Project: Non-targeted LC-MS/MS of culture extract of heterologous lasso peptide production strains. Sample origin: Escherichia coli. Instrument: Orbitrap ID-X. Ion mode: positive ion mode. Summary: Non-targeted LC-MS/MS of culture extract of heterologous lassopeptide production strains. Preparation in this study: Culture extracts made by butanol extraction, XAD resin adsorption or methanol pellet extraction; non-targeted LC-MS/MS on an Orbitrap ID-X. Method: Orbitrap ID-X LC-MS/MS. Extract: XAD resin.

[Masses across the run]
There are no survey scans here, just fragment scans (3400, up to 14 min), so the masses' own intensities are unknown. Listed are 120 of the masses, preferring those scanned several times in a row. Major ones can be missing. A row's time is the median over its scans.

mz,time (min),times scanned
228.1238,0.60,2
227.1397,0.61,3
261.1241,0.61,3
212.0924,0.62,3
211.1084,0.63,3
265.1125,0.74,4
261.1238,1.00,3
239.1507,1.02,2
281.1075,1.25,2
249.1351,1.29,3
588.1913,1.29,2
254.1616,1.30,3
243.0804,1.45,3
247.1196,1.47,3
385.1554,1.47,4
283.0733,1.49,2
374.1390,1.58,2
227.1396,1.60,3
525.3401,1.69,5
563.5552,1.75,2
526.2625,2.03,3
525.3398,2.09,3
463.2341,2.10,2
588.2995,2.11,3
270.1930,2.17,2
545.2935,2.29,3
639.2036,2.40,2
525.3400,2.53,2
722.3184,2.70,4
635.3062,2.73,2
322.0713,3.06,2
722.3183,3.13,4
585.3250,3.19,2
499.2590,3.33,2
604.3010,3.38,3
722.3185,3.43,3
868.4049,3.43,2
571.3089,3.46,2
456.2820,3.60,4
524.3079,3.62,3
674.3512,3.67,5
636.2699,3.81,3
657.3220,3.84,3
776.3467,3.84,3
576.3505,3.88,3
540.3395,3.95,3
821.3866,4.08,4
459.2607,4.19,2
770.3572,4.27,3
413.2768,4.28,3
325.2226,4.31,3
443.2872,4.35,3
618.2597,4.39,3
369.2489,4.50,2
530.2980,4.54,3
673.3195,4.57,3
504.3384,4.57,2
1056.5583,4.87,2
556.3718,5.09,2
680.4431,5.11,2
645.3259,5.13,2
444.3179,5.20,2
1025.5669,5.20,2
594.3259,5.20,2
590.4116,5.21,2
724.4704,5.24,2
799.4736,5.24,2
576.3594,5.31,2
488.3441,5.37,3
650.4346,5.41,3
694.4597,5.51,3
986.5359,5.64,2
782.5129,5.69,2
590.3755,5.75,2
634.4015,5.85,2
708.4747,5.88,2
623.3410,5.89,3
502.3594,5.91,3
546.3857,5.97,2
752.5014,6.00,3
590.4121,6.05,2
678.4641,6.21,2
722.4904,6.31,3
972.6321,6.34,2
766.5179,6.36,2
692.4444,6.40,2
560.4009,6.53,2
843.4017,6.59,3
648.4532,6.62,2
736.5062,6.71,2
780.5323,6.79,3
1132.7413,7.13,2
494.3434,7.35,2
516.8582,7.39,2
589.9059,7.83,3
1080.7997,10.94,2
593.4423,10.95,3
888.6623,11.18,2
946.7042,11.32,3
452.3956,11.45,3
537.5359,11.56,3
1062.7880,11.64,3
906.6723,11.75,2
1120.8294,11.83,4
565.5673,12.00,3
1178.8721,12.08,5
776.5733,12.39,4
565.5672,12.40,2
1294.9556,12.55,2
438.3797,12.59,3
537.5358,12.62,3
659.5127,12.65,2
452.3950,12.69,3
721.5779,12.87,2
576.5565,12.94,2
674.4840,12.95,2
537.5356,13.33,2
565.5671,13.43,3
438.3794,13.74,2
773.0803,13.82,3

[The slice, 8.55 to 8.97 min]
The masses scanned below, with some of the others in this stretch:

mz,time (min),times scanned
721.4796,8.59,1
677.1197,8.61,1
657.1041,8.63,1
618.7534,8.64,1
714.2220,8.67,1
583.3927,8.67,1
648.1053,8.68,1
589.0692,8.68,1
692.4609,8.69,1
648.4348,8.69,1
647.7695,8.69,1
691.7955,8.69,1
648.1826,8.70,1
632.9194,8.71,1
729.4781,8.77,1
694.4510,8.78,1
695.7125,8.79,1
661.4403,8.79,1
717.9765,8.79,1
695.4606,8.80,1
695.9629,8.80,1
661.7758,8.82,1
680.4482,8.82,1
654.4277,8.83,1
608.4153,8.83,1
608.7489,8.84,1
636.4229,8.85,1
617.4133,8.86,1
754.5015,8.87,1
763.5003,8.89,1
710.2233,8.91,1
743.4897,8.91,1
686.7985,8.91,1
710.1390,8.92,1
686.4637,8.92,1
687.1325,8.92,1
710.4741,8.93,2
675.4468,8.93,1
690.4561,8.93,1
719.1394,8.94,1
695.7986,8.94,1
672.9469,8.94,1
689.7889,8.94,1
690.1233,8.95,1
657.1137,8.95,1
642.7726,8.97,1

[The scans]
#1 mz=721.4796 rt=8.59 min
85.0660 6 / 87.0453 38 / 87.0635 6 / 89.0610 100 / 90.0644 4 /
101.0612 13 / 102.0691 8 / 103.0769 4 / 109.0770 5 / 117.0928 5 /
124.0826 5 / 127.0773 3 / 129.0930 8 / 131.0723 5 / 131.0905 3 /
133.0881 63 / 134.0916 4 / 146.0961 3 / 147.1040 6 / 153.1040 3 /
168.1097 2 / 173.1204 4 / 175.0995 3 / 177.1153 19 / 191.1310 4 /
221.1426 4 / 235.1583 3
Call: Tentative composition C39H71NaO8P+. Another ion of the same compound would help confirm this.

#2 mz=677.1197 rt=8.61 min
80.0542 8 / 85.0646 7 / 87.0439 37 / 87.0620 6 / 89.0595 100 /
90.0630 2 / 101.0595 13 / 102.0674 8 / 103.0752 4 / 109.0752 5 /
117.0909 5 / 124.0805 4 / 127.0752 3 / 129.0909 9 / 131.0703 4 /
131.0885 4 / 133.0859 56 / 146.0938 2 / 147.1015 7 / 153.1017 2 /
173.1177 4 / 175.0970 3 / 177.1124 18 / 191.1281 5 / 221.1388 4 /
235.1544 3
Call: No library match. Formula candidates: C26H29O21+, score 0.75. The first would be C26H28O21 as [M+H]+. If C26H29O21+: peaks explained: 191.1281 C9H19O4+, 177.1124 C8H17O4+, 147.1015 C7H15O3+, 131.0703 C6H11O3+, 129.0909 C7H13O2+, 117.0909 C6H13O2+, 103.0752 C5H11O2+, 101.0595 C5H9O2+, 89.0595 C4H9O2+, 87.0439 C4H7O2+, 85.0646 C5H9O+.

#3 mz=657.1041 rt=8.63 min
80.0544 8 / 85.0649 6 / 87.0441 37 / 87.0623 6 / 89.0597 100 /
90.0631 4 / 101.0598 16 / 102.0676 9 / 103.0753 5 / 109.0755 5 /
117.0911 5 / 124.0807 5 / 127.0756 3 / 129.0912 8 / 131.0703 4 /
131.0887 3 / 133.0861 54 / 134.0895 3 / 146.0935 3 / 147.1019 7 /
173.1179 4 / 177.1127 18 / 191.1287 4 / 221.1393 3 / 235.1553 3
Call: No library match. Formula candidates: C37H21O12+, score 0.22. Small ions: 147.1019 C7H15O3+, 129.0912 C7H13O2+, 101.0598 C5H9O2+, 89.0597 C4H9O2+, 87.0441 C4H7O2+, 85.0649 C5H9O+.

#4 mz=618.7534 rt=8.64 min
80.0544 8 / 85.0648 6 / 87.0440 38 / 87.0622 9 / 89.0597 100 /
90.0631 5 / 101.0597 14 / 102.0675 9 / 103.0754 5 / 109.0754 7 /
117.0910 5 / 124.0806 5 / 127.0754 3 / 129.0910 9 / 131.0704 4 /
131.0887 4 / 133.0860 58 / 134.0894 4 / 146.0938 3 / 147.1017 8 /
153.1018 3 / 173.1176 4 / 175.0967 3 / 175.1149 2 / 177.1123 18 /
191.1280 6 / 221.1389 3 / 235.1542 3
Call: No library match. No confident formula. Small ions: 147.1017 C7H15O3+, 129.0910 C7H13O2+, 109.0754 C6H9N2+, 103.0754 C5H11O2+, 101.0597 C5H9O2+, 89.0597 C4H9O2+, 87.0440 C4H7O2+, 85.0648 C5H9O+.

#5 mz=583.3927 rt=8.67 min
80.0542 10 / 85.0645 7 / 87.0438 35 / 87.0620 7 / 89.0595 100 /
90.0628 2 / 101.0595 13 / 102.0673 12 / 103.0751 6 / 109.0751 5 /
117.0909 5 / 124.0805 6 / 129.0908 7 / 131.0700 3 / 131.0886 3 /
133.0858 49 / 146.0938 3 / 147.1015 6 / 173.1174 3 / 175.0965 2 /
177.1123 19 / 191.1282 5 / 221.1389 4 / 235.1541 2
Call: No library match. No confident formula. Small ions: 147.1015 C7H15O3+, 89.0595 C4H9O2+, 87.0438 C4H7O2+.

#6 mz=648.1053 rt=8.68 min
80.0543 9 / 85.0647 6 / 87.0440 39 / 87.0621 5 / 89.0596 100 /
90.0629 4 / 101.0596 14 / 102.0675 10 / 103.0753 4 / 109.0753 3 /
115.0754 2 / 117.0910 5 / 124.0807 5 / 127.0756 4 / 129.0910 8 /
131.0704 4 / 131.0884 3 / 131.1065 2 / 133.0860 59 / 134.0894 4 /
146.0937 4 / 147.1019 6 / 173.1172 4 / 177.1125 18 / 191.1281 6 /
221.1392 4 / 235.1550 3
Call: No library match. Formula candidates: C24H26NO20+, score 0.64. If C24H26NO20+: assigned ions: 177.1125 C8H17O4+, 147.1019 C7H15O3+, 131.0704 C6H11O3+, 129.0910 C7H13O2+, 117.0910 C6H13O2+, 103.0753 C5H11O2+, 101.0596 C5H9O2+, 89.0596 C4H9O2+, 87.0440 C4H7O2+, 85.0647 C5H9O+.

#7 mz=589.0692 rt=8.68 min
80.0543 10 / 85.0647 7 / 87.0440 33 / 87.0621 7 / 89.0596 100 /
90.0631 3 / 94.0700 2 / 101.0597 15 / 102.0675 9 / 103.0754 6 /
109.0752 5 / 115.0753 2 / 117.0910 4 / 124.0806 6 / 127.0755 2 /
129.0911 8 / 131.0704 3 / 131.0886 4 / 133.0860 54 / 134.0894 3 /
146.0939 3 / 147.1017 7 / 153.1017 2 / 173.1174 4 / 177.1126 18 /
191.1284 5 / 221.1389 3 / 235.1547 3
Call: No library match. Formula candidates: C22H21O19+, score 0.77; C23H25O14S2+, score 0.10. The first would be C22H20O19 as [M+H]+. If C22H21O19+: fragment formulas: 129.0911 C7H13O2+, 103.0754 C5H11O2+, 101.0597 C5H9O2+, 89.0596 C4H9O2+, 87.0440 C4H7O2+, 85.0647 C5H9O+.

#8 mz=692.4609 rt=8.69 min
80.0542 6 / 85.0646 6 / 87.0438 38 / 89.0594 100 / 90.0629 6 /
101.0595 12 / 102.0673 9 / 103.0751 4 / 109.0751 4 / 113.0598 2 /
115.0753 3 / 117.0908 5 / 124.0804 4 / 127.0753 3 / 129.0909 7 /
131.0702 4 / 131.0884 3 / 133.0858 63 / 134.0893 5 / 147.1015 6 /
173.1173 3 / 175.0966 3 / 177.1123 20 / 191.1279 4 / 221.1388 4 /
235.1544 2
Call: Tentative composition C35H66NO12+. This spectrum alone may not be enough to confirm it. Confidence 0.57.
Candidates for C35H62O12 [M+NH4]+, with the chance of each:
- CCCCCCCCc1ccc(OCCOCCOCCOCCOCCOCCOCCOCCOCCOCCC(=O)O)cc1, p=10%
- CCCCCCCCc1ccc(OCCOCCOCCOCCOCCOCCOCCOCCOCCOCC(=O)OC)cc1, p=3%
- other, p=87%
Peaks:
- 85.0646: C5H9O+
- 87.0438: C4H7O2+
- 89.0594: C4H9O2+
- 101.0595: C5H9O2+
- 117.0908: C6H13O2+
- 129.0909: C7H13O2+
- 131.0702: C6H11O3+
- 147.1015: C7H15O3+
- 177.1123: C8H17O4+
- 221.1388: C10H21O5+

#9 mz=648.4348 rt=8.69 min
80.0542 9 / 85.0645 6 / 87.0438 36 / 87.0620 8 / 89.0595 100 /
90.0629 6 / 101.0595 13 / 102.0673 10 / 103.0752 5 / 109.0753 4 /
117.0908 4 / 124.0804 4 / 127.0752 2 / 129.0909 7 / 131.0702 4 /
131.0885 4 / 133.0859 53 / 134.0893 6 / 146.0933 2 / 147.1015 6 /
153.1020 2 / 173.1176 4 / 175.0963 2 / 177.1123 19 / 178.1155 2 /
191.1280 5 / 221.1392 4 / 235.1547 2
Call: Tentative composition C33H62NO11+. This spectrum alone may not be enough to confirm it. Confidence 0.55.
Peaks:
- 85.0645: C5H9O+
- 87.0438: C4H7O2+
- 89.0595: C4H9O2+
- 101.0595: C5H9O2+
- 103.0752: C5H11O2+
- 117.0908: C6H13O2+
- 129.0909: C7H13O2+
- 147.1015: C7H15O3+
- 177.1123: C8H17O4+
- 191.1280: C9H19O4+

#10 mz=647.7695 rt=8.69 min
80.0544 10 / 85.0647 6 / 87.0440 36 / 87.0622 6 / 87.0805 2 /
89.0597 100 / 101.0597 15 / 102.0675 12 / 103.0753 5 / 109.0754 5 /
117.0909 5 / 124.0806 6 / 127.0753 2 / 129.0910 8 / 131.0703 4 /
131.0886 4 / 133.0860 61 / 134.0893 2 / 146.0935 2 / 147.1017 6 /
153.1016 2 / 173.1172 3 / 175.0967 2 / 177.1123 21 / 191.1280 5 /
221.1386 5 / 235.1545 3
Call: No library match. No confident formula. Small ions: 147.1017 C7H15O3+, 129.0910 C7H13O2+, 103.0753 C5H11O2+, 101.0597 C5H9O2+, 89.0597 C4H9O2+, 87.0440 C4H7O2+, 85.0647 C5H9O+.

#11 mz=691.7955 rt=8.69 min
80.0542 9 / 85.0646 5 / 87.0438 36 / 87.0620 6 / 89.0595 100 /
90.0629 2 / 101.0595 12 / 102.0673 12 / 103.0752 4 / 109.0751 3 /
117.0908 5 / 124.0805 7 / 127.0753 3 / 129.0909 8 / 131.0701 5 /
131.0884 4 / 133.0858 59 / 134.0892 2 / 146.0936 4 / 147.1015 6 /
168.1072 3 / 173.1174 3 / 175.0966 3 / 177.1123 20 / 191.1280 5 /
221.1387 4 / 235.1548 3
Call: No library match. No confident formula. Small ions: 147.1015 C7H15O3+, 129.0909 C7H13O2+, 117.0908 C6H13O2+, 89.0595 C4H9O2+, 87.0438 C4H7O2+.

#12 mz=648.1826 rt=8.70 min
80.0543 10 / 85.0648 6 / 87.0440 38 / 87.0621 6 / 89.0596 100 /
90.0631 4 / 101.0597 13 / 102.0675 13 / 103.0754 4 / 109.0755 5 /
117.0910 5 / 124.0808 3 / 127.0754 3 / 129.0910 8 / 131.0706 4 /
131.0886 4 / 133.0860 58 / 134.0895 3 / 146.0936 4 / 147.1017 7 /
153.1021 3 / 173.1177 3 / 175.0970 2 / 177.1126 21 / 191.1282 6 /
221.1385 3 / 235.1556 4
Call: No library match. No confident formula. Small ions: 147.1017 C7H15O3+, 129.0910 C7H13O2+, 101.0597 C5H9O2+, 89.0596 C4H9O2+, 87.0440 C4H7O2+, 85.0648 C5H9O+.

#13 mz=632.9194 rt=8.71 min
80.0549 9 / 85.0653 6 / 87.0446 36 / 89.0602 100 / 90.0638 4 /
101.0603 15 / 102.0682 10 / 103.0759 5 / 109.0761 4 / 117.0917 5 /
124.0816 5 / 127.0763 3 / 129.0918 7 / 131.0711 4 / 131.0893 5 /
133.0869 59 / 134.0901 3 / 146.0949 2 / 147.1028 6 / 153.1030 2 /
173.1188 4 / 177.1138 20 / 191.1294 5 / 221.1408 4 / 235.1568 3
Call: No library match. No confident formula. Small ions: 101.0603 C5H9O2+, 89.0602 C4H9O2+, 87.0446 C4H7O2+, 85.0653 C5H9O+.

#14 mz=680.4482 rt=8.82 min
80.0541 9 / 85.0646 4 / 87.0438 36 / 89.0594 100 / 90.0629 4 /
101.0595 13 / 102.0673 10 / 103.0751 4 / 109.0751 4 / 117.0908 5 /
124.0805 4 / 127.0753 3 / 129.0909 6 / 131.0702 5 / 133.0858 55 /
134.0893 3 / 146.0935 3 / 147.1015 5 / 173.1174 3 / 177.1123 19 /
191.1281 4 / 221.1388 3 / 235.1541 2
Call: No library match. Formula candidates: C34H67NO10P+, score 0.18. Small ions: 147.1015 C7H15O3+, 129.0909 C7H13O2+, 117.0908 C6H13O2+, 89.0594 C4H9O2+, 87.0438 C4H7O2+.

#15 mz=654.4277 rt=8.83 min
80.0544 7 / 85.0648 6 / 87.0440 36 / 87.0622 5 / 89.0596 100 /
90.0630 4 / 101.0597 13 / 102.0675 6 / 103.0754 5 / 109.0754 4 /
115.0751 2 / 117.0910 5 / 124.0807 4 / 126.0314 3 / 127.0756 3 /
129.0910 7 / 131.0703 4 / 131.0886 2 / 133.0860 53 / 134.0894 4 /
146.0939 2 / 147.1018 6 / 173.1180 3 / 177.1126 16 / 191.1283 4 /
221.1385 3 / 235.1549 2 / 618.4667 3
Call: Tentative composition C28H64NO15+. Another ion of the same compound would help confirm this. Confidence 0.55.
Peaks:
- 85.0648: C5H9O+
- 87.0440: C4H7O2+
- 89.0596: C4H9O2+
- 101.0597: C5H9O2+
- 103.0754: C5H11O2+
- 117.0910: C6H13O2+
- 129.0910: C7H13O2+
- 147.1018: C7H15O3+
- 177.1126: C8H17O4+
- 191.1283: C9H19O4+

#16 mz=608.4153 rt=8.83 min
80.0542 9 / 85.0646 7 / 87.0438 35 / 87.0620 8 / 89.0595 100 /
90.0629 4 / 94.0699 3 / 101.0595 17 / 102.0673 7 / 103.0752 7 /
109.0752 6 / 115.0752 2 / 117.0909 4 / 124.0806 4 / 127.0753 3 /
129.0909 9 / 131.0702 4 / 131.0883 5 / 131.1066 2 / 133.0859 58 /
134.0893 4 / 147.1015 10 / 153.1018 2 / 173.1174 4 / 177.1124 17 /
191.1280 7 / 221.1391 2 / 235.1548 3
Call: Tentative composition C34H58NO8+. This spectrum alone may not be enough to confirm it. Confidence 0.57.
Peaks:
- 85.0646: C5H9O+
- 87.0438: C4H7O2+
- 101.0595: C5H9O2+
- 103.0752: C5H11O2+
- 129.0909: C7H13O2+
- 131.0702: C6H11O3+
- 147.1015: C7H15O3+
- 173.1174: C9H17O3+
- 191.1280: C9H19O4+

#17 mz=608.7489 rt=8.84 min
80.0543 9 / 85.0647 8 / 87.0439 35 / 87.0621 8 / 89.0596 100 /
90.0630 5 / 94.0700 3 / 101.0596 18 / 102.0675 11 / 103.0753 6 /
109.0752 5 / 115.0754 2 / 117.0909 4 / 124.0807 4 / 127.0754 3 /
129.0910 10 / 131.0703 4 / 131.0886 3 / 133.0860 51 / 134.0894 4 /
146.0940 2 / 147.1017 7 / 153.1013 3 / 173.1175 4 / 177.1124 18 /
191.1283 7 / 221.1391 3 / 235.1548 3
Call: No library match. No confident formula. Small ions: 147.1017 C7H15O3+, 129.0910 C7H13O2+, 103.0753 C5H11O2+, 101.0596 C5H9O2+, 89.0596 C4H9O2+, 87.0439 C4H7O2+, 85.0647 C5H9O+.

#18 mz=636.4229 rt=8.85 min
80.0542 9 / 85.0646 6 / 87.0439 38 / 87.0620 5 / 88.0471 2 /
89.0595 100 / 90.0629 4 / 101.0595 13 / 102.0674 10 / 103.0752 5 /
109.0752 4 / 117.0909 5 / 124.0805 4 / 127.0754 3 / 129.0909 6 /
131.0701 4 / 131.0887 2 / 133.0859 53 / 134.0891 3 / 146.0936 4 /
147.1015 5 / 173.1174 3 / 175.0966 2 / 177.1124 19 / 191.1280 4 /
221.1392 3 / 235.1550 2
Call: Tentative composition C32H63NO9P+. This spectrum alone may not be enough to confirm it. Confidence 0.60.
Peaks:
- 85.0646: C5H9O+
- 87.0439: C4H7O2+
- 101.0595: C5H9O2+
- 103.0752: C5H11O2+
- 117.0909: C6H13O2+
- 129.0909: C7H13O2+
- 131.0701: C6H11O3+
- 147.1015: C7H15O3+

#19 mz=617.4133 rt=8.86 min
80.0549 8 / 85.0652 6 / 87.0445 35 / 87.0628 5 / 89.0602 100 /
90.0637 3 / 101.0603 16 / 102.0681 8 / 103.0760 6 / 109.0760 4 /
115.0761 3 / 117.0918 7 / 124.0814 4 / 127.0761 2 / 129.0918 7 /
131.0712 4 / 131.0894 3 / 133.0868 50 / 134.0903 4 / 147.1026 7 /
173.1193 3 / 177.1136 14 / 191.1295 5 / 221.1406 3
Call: Tentative composition C29H61O13+. Confidence 0.85. Likely class: Organooxygen compounds.
Peaks:
- 85.0652: C5H9O+
- 87.0445: C4H7O2+
- 89.0602: C4H9O2+
- 101.0603: C5H9O2+
- 103.0760: C5H11O2+
- 117.0918: C6H13O2+
- 129.0918: C7H13O2+
- 131.0712: C6H11O3+
- 147.1026: C7H15O3+

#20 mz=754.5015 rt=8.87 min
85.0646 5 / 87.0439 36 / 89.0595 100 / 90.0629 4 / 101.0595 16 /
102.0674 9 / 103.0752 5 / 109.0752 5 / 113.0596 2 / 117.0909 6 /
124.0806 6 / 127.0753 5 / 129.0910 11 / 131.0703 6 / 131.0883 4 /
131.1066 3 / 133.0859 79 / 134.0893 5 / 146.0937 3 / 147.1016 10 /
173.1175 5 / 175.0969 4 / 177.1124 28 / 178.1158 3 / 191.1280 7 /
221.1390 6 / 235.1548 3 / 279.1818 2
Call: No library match. Formula candidates: C41H73NO9P+, score 0.41. Small ions: 173.1175 C9H17O3+, 147.1016 C7H15O3+, 131.0703 C6H11O3+, 129.0910 C7H13O2+, 127.0753 C7H11O2+, 117.0909 C6H13O2+, 101.0595 C5H9O2+, 89.0595 C4H9O2+, 87.0439 C4H7O2+.

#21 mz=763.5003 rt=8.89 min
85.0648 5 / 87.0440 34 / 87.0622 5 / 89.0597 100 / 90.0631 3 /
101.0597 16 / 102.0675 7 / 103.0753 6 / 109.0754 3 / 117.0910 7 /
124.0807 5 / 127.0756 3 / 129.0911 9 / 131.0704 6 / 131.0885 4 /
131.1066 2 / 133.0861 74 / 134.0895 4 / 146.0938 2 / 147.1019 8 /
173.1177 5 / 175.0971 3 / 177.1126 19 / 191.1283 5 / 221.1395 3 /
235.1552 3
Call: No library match. No confident formula. Small ions: 147.1019 C7H15O3+, 131.0704 C6H11O3+, 129.0911 C7H13O2+, 117.0910 C6H13O2+, 103.0753 C5H11O2+, 101.0597 C5H9O2+, 89.0597 C4H9O2+, 87.0440 C4H7O2+.

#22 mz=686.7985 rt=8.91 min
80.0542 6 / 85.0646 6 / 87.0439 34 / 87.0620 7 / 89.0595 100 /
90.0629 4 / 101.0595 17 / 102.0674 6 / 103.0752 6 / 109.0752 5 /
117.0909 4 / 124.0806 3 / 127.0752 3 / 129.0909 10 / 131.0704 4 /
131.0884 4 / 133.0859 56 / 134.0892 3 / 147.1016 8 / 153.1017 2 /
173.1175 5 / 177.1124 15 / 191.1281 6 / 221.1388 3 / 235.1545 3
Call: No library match. No confident formula. Small ions: 147.1016 C7H15O3+, 129.0909 C7H13O2+, 103.0752 C5H11O2+, 101.0595 C5H9O2+, 89.0595 C4H9O2+, 87.0439 C4H7O2+, 85.0646 C5H9O+.

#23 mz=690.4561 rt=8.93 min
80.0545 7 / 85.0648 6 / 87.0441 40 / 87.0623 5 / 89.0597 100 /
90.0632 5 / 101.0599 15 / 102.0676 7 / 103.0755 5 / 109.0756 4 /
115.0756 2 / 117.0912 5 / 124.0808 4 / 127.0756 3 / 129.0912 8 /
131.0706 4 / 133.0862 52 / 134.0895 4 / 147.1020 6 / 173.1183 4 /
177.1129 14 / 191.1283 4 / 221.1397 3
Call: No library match. Formula candidates: C37H65NNaO9+, score 0.25. Small ions: 147.1020 C7H15O3+, 129.0912 C7H13O2+, 117.0912 C6H13O2+, 103.0755 C5H11O2+, 101.0599 C5H9O2+, 89.0597 C4H9O2+, 87.0441 C4H7O2+, 85.0648 C5H9O+.

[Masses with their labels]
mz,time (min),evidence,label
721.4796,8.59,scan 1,tentatively C39H71NaO8P+
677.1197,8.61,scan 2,unknown
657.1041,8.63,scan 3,unknown
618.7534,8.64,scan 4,unknown
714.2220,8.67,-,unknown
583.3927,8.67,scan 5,unknown
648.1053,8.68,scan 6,unknown
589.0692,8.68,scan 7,unknown
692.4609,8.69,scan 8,tentatively C35H66NO12+
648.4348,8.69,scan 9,tentatively C33H62NO11+
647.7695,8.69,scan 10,unknown
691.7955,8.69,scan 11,unknown
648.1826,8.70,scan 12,unknown
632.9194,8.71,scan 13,unknown
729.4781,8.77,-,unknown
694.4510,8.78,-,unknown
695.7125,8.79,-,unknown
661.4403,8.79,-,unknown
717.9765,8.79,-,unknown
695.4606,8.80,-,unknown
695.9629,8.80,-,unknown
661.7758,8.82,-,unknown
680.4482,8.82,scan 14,unknown
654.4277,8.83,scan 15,tentatively C28H64NO15+
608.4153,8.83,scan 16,tentatively C34H58NO8+
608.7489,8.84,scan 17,unknown
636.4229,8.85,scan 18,tentatively C32H63NO9P+
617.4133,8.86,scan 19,tentatively C29H61O13+
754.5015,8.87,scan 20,unknown
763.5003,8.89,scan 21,unknown
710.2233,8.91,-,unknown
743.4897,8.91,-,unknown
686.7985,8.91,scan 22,unknown
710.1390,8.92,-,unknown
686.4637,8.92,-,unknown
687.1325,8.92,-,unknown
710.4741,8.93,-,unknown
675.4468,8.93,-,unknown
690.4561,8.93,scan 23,unknown
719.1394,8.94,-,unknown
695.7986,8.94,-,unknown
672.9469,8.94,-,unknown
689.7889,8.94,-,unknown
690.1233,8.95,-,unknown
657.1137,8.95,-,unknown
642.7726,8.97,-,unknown